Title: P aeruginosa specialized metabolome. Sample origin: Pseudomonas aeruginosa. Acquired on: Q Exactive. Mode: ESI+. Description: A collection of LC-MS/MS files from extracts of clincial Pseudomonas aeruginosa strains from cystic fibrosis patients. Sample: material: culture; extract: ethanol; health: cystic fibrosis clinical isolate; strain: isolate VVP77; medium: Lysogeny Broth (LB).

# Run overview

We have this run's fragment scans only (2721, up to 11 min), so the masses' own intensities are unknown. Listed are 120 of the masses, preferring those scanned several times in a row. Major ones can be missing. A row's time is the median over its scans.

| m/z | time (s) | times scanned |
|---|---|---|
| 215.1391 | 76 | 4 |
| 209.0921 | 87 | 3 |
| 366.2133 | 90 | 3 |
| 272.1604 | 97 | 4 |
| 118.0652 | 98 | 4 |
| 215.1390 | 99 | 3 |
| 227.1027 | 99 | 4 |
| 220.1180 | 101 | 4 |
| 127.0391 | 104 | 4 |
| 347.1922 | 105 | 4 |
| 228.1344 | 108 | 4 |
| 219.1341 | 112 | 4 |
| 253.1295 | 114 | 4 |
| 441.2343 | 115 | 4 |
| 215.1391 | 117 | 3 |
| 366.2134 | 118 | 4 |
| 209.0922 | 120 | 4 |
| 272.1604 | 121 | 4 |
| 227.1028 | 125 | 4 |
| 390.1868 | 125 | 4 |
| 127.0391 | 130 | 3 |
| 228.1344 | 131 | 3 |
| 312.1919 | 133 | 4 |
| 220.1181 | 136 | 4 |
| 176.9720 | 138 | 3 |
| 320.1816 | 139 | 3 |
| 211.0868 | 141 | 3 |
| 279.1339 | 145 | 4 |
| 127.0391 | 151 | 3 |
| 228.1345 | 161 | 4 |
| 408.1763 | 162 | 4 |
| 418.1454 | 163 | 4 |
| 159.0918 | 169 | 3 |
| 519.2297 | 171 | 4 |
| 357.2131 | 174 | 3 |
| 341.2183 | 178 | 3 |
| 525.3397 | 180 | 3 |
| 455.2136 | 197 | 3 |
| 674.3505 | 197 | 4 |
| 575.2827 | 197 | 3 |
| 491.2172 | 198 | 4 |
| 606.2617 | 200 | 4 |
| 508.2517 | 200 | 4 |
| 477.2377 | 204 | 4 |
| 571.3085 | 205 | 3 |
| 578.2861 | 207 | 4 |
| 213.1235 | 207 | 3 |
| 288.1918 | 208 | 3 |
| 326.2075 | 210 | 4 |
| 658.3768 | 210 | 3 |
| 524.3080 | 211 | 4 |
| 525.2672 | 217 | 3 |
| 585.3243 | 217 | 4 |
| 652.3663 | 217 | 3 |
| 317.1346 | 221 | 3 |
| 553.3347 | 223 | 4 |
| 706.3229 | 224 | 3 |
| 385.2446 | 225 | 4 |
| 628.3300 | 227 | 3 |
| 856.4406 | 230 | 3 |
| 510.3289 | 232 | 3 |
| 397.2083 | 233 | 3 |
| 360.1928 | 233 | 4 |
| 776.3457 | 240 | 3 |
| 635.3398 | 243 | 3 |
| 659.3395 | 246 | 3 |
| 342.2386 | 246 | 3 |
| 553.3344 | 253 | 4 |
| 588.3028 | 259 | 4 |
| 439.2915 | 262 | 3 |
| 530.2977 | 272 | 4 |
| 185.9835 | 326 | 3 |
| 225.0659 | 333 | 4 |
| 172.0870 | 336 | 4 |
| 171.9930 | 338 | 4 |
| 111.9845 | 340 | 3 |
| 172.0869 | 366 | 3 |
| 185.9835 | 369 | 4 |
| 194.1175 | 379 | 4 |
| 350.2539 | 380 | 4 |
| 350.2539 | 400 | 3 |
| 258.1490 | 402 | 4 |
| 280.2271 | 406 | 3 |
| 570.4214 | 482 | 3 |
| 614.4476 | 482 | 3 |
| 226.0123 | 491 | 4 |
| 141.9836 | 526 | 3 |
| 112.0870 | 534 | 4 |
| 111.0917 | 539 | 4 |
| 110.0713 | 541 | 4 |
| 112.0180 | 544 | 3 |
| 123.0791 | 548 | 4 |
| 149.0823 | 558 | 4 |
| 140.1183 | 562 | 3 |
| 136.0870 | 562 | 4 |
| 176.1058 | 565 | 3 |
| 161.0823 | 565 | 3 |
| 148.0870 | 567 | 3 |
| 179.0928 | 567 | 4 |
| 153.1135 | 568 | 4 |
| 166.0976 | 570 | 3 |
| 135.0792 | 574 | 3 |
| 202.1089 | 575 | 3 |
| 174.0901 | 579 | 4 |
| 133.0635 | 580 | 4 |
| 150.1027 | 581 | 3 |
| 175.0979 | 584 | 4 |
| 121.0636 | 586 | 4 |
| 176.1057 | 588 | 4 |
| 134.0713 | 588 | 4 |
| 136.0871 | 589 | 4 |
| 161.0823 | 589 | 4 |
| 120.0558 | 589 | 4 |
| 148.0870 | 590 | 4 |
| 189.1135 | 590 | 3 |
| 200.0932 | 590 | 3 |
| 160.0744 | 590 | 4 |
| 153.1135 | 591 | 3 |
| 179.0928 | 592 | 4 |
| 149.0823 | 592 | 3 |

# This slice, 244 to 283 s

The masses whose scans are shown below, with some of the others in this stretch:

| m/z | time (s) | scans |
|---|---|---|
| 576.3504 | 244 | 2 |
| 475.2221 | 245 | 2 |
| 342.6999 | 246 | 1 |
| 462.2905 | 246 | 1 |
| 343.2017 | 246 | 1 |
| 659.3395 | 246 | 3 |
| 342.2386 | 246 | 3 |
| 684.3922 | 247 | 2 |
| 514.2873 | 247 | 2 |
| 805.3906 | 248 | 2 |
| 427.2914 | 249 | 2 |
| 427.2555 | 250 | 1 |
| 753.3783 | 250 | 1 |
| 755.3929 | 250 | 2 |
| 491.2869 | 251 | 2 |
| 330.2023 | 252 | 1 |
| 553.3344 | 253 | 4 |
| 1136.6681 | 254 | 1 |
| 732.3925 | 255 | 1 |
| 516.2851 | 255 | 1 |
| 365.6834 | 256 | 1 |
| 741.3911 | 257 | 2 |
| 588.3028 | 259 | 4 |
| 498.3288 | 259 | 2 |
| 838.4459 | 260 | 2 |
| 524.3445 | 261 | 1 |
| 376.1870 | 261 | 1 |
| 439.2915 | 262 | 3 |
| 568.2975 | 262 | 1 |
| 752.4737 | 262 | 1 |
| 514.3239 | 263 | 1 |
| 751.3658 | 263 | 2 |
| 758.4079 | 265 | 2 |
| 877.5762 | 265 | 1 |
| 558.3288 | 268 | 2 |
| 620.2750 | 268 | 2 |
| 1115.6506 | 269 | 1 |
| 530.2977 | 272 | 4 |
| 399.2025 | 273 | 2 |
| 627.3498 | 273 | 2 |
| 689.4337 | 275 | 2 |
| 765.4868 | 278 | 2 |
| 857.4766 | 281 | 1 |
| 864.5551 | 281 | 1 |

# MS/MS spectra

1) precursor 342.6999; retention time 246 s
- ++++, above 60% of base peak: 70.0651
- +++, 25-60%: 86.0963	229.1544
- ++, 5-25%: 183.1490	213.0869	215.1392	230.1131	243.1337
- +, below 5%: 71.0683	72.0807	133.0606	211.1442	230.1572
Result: Fragments with one fitting formula: 86.0963 C5H12N+, 70.0651 C4H8N+.

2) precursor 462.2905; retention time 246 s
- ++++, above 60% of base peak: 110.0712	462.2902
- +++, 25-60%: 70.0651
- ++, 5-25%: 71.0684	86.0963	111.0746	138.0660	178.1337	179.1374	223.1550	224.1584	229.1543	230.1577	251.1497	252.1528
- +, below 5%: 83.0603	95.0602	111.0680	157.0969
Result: Fragments with one fitting formula: 138.0660 C6H8N3O+, 110.0712 C5H8N3+, 86.0963 C5H12N+, 70.0651 C4H8N+.

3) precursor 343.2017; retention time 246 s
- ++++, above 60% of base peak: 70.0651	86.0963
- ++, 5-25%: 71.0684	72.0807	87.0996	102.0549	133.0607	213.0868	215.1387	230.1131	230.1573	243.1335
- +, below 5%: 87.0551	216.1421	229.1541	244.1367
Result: Best ion formula, uncertain: C20H27N2O3+. The call may need more than this one scan. Confidence 0.56.
Assigned peaks: 70.0651 C4H8N+; 72.0807 C4H10N+; 86.0963 C5H12N+; 87.0551 C3H7N2O+; 102.0549 C4H8NO2+; 133.0607 C4H9N2O3+; 215.1387 C10H19N2O3+ loss of C10H8; 229.1541 C11H21N2O3+ loss of C9H6

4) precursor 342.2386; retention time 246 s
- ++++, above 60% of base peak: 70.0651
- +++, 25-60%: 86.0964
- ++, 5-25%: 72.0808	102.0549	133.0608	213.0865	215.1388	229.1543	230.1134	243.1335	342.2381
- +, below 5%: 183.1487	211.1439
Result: C17H32N3O4+; most likely C17H31N3O4 as [M+H]+. No structure assigned. Confidence 1.00. Likely class: Carboxylic acids and derivatives.
Assigned peaks: 70.0651 C4H8N+; 72.0808 C4H10N+; 86.0964 C5H12N+; 102.0549 C4H8NO2+; 133.0608 C4H9N2O3+; 183.1487 C10H19N2O+ loss of C7H13NO3; 211.1439 C11H19N2O2+ loss of C6H13NO2; 213.0865 C9H13N2O4+ loss of C8H19N; 215.1388 C10H19N2O3+ loss of C7H13NO; 229.1543 C11H21N2O3+ loss of C6H11NO; 230.1134 C9H16N3O4+ loss of C8H16; 243.1335 C11H19N2O4+ loss of C6H13N; 342.2381 C17H32N3O4+ precursor
Structure candidates for C17H31N3O4 [M+H]+, most likely first: 6% Pro-Ile-Ile, CCC(C)C(NC(=O)C(NC(=O)C1CCCN1)C(C)CC)C(=O)O; 5% diprotin A, CCC(C)C(N)C(=O)N1CCCC1C(=O)NC(C(=O)O)C(C)CC; 89% other

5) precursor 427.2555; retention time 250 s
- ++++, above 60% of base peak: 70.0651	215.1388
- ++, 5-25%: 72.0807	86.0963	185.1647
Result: C20H35N4O6+; most likely C20H34N4O6 as [M+H]+. No structure assigned. Confidence 0.99.
Assigned peaks: 70.0651 C4H8N+; 72.0807 C4H10N+; 86.0963 C5H12N+; 185.1647 C10H21N2O+; 215.1388 C10H19N2O3+

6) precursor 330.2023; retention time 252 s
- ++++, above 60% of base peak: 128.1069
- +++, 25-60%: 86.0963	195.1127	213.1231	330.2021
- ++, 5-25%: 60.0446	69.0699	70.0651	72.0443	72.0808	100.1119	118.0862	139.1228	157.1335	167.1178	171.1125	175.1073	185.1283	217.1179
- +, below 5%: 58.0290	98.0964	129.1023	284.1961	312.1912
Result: C15H28N3O5+; most likely C15H27N3O5 as [M+H]+. No structure assigned. Confidence 0.86. Likely class: Carboxylic acids and derivatives.
Assigned peaks: 60.0446 C2H6NO+; 69.0699 C5H9+; 70.0651 C4H8N+; 72.0443 C3H6NO+; 72.0808 C4H10N+; 86.0963 C5H12N+; 100.1119 C6H14N+; 118.0862 C5H12NO2+; 128.1069 C7H14NO+; 139.1228 C8H15N2+ loss of C7H13NO5; 157.1335 C8H17N2O+ loss of C7H11NO4; 167.1178 C9H15N2O+ loss of C6H13NO4; 171.1125 C8H15N2O2+ loss of C7H13NO3; 175.1073 C7H15N2O3+ loss of C8H13NO2; 185.1283 C9H17N2O2+ loss of C6H11NO3; 195.1127 C10H15N2O2+ loss of C5H13NO3; 213.1231 C10H17N2O3+ loss of C5H11NO2; 217.1179 C9H17N2O4+ loss of C6H11NO; 284.1961 C14H26N3O3+ loss of CH2O2; 330.2021 C15H28N3O5+ precursor

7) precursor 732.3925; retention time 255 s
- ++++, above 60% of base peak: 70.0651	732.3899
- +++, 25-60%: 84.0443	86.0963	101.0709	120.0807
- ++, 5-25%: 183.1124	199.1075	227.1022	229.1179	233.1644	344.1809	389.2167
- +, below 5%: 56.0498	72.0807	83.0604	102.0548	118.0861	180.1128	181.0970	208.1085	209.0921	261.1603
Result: The ion is C35H54N7O10+. Confidence 0.94. Likely class: Carboxylic acids and derivatives.
Assigned peaks: 70.0651 C4H8N+; 72.0807 C4H10N+; 84.0443 C4H6NO+; 86.0963 C5H12N+; 101.0709 C4H9N2O+; 102.0548 C4H8NO2+; 118.0861 C5H12NO2+; 120.0807 C8H10N+; 181.0970 C9H13N2O2+; 183.1124 C9H15N2O2+; 199.1075 C9H15N2O3+; 208.1085 C10H14N3O2+; 227.1022 C10H15N2O4+; 229.1179 C10H17N2O4+; 233.1644 C14H21N2O+; 344.1809 C15H26N3O6+; 389.2167 C19H33O8+; 732.3899 C35H54N7O10+ precursor

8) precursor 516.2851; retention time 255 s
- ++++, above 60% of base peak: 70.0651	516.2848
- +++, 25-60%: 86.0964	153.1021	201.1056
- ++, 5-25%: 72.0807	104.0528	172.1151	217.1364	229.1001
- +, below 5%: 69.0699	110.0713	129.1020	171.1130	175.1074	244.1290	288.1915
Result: C23H42N5O6S+; most likely C23H41N5O6S as [M+H]+. No structure assigned. Confidence 0.98. Likely class: Polypeptides.
Assigned peaks: 70.0651 C4H8N+; 72.0807 C4H10N+; 86.0964 C5H12N+; 104.0528 C4H10NS+; 110.0713 C5H8N3+; 153.1021 C8H13N2O+; 172.1151 C9H18NS+; 201.1056 C9H17N2OS+; 217.1364 C10H21N2OS+; 244.1290 C10H18N3O4+; 516.2848 C23H42N5O6S+ precursor
Structure candidates for C23H41N5O6S [M+H]+, most likely first: 13% CSCCC(NC(=O)C1CCCN1)C(=O)NC(CC(C)C)C(=O)NCC(=O)NC(C(=O)O)C(C)C (in silico); 3% CCC(C)C(NC(=O)C(CCSC)NC(=O)C1CCCN1)C(=O)NCC(=O)NC(C(=O)O)C(C)C (in silico); 84% other

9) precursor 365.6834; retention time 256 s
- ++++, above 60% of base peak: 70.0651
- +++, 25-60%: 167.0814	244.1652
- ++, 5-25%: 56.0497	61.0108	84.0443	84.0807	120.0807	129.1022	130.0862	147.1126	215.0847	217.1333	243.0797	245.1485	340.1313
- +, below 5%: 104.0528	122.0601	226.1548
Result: Fragments with one fitting formula: 147.1126 C6H15N2O2+, 130.0862 C6H12NO2+, 129.1022 C6H13N2O+, 120.0807 C8H10N+, 84.0807 C5H10N+, 84.0443 C4H6NO+, 70.0651 C4H8N+, 56.0497 C3H6N+.

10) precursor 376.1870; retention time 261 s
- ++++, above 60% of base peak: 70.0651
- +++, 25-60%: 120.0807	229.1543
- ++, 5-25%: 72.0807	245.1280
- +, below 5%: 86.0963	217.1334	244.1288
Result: C19H26N3O5+; most likely C19H25N3O5 as [M+H]+. No structure assigned. Confidence 0.95.
Assigned peaks: 70.0651 C4H8N+; 72.0807 C4H10N+; 120.0807 C8H10N+; 217.1334 C13H17N2O+ loss of C6H9NO4; 229.1543 C11H21N2O3+ loss of C8H5NO2; 245.1280 C14H17N2O2+ loss of C5H9NO3

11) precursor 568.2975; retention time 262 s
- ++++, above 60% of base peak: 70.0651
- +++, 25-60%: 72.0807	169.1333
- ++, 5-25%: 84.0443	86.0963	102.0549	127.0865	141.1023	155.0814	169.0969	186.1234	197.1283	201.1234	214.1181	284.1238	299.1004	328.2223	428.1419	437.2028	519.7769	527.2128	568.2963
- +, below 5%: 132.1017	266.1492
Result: C26H42N5O9+; most likely C26H41N5O9 as [M+H]+. No structure assigned. Confidence 0.71. Likely class: Polypeptides.
Assigned peaks: 70.0651 C4H8N+; 72.0807 C4H10N+; 84.0443 C4H6NO+; 86.0963 C5H12N+; 102.0549 C4H8NO2+; 127.0865 C6H11N2O+; 141.1023 C7H13N2O+; 155.0814 C7H11N2O2+; 169.0969 C8H13N2O2+; 169.1333 C9H17N2O+; 186.1234 C8H16N3O2+; 197.1283 C10H17N2O2+; 201.1234 C9H17N2O3+; 214.1181 C9H16N3O3+; 284.1238 C12H18N3O5+; 328.2223 C16H30N3O4+; 428.1419 C16H22N5O9+ loss of C10H20; 437.2028 C20H29N4O7+ loss of C6H13NO2; 568.2963 C26H42N5O9+ precursor

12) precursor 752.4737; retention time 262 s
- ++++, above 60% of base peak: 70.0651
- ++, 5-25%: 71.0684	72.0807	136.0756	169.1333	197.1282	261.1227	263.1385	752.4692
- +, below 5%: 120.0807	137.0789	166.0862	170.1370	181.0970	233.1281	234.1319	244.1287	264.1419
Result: Fragments with one fitting formula: 169.1333 C9H17N2O+, 136.0756 C8H10NO+, 72.0807 C4H10N+, 70.0651 C4H8N+.

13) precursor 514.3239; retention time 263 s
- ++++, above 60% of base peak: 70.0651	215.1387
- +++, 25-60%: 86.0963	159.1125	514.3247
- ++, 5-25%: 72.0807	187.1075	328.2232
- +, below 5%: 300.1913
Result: C24H44N5O7+; most likely C24H43N5O7 as [M+H]+. No structure assigned. Confidence 0.98.
Assigned peaks: 70.0651 C4H8N+; 72.0807 C4H10N+; 86.0963 C5H12N+; 159.1125 C7H15N2O2+; 187.1075 C8H15N2O3+; 215.1387 C10H19N2O3+; 328.2232 C16H30N3O4+ loss of C8H14N2O3; 514.3247 C24H44N5O7+ precursor

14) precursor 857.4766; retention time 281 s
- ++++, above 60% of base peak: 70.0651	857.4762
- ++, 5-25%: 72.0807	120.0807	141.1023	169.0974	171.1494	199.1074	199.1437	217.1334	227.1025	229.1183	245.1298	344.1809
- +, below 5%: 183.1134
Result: The ion is C42H65N8O11+. Confidence 0.93. Likely class: Carboxylic acids and derivatives.
Assigned peaks: 70.0651 C4H8N+; 72.0807 C4H10N+; 120.0807 C8H10N+; 141.1023 C7H13N2O+; 169.0974 C8H13N2O2+; 171.1494 C9H19N2O+; 199.1074 C9H15N2O3+; 199.1437 C10H19N2O2+; 217.1334 C13H17N2O+; 227.1025 C10H15N2O4+; 229.1183 C10H17N2O4+; 344.1809 C15H26N3O6+; 857.4762 C42H65N8O11+ precursor

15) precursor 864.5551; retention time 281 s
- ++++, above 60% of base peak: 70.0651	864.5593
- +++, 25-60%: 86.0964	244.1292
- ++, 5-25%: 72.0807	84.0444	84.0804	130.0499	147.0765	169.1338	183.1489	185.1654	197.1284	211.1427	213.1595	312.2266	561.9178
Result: Fragments with one fitting formula: 169.1338 C9H17N2O+, 147.0765 C5H11N2O3+, 130.0499 C5H8NO3+, 86.0964 C5H12N+, 84.0804 C5H10N+, 84.0444 C4H6NO+, 72.0807 C4H10N+, 70.0651 C4H8N+.

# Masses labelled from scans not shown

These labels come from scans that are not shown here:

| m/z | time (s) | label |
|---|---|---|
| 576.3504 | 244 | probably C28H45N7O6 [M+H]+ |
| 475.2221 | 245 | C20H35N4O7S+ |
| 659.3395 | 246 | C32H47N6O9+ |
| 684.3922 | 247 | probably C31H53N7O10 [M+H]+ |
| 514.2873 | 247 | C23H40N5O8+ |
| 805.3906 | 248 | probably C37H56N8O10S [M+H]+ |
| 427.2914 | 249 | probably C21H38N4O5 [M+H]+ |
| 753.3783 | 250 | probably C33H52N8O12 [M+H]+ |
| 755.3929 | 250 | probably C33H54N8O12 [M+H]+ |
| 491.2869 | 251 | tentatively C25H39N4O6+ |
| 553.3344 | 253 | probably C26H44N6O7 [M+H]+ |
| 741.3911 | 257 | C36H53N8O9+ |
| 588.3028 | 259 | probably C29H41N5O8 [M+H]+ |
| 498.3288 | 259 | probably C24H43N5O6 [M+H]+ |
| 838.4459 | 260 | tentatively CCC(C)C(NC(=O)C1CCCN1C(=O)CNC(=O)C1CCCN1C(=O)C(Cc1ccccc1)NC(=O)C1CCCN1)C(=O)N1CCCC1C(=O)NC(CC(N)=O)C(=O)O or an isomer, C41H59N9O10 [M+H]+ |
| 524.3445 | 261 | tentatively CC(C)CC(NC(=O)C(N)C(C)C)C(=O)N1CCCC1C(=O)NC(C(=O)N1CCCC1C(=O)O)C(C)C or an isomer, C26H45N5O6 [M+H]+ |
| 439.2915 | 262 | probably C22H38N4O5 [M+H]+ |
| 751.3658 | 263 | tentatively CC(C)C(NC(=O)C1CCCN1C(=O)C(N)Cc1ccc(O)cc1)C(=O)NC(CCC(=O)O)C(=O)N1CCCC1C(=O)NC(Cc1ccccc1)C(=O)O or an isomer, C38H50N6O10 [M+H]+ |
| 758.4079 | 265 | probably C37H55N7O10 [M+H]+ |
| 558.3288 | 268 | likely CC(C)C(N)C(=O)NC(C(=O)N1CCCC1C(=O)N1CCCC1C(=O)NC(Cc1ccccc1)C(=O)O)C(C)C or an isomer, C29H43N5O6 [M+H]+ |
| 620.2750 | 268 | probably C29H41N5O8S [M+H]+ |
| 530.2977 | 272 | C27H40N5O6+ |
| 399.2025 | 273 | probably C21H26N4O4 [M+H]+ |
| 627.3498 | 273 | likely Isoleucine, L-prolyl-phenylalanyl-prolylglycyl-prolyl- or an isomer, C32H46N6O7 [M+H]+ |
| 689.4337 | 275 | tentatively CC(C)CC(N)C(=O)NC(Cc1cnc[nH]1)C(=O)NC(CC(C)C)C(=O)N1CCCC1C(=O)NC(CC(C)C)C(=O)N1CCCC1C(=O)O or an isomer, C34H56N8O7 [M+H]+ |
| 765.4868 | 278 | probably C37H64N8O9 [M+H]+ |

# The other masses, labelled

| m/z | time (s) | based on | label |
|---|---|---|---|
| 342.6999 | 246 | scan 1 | no label |
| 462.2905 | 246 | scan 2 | no label |
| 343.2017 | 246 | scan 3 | tentatively C20H27N2O3+ |
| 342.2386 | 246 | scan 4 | probably C17H31N3O4 [M+H]+ |
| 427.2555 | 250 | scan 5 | probably C20H34N4O6 [M+H]+ |
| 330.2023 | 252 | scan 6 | probably C15H27N3O5 [M+H]+ |
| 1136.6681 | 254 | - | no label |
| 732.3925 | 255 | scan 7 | C35H54N7O10+ |
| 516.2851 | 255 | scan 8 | probably C23H41N5O6S [M+H]+ |
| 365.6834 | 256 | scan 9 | no label |
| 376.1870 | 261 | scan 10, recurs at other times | probably C19H25N3O5 [M+H]+ (perhaps background, or a peak's tail) |
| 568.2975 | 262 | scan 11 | probably C26H41N5O9 [M+H]+ |
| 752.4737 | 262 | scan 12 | no label |
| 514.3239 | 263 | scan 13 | probably C24H43N5O7 [M+H]+ |
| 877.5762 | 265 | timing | probably [2M+H]+ of the molecule that gives 439.2915 (C22H38N4O5) |
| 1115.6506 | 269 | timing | probably [2M+H]+ of the molecule that gives 558.3288 (C29H43N5O6) |
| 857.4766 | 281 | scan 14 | C42H65N8O11+ |
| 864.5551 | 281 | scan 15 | no label |

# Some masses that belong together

- At 262 s, 2 masses probably come from one molecule, C22H38N4O5: 439.2915 [M+H]+ and 877.5762 [2M+H]+.
- At 268 s, 2 masses probably come from one molecule, likely CC(C)C(N)C(=O)NC(C(=O)N1CCCC1C(=O)N1CCCC1C(=O)NC(Cc1ccccc1)C(=O)O)C(C)C or an isomer (C29H43N5O6): 558.3288 [M+H]+ and 1115.6506 [2M+H]+.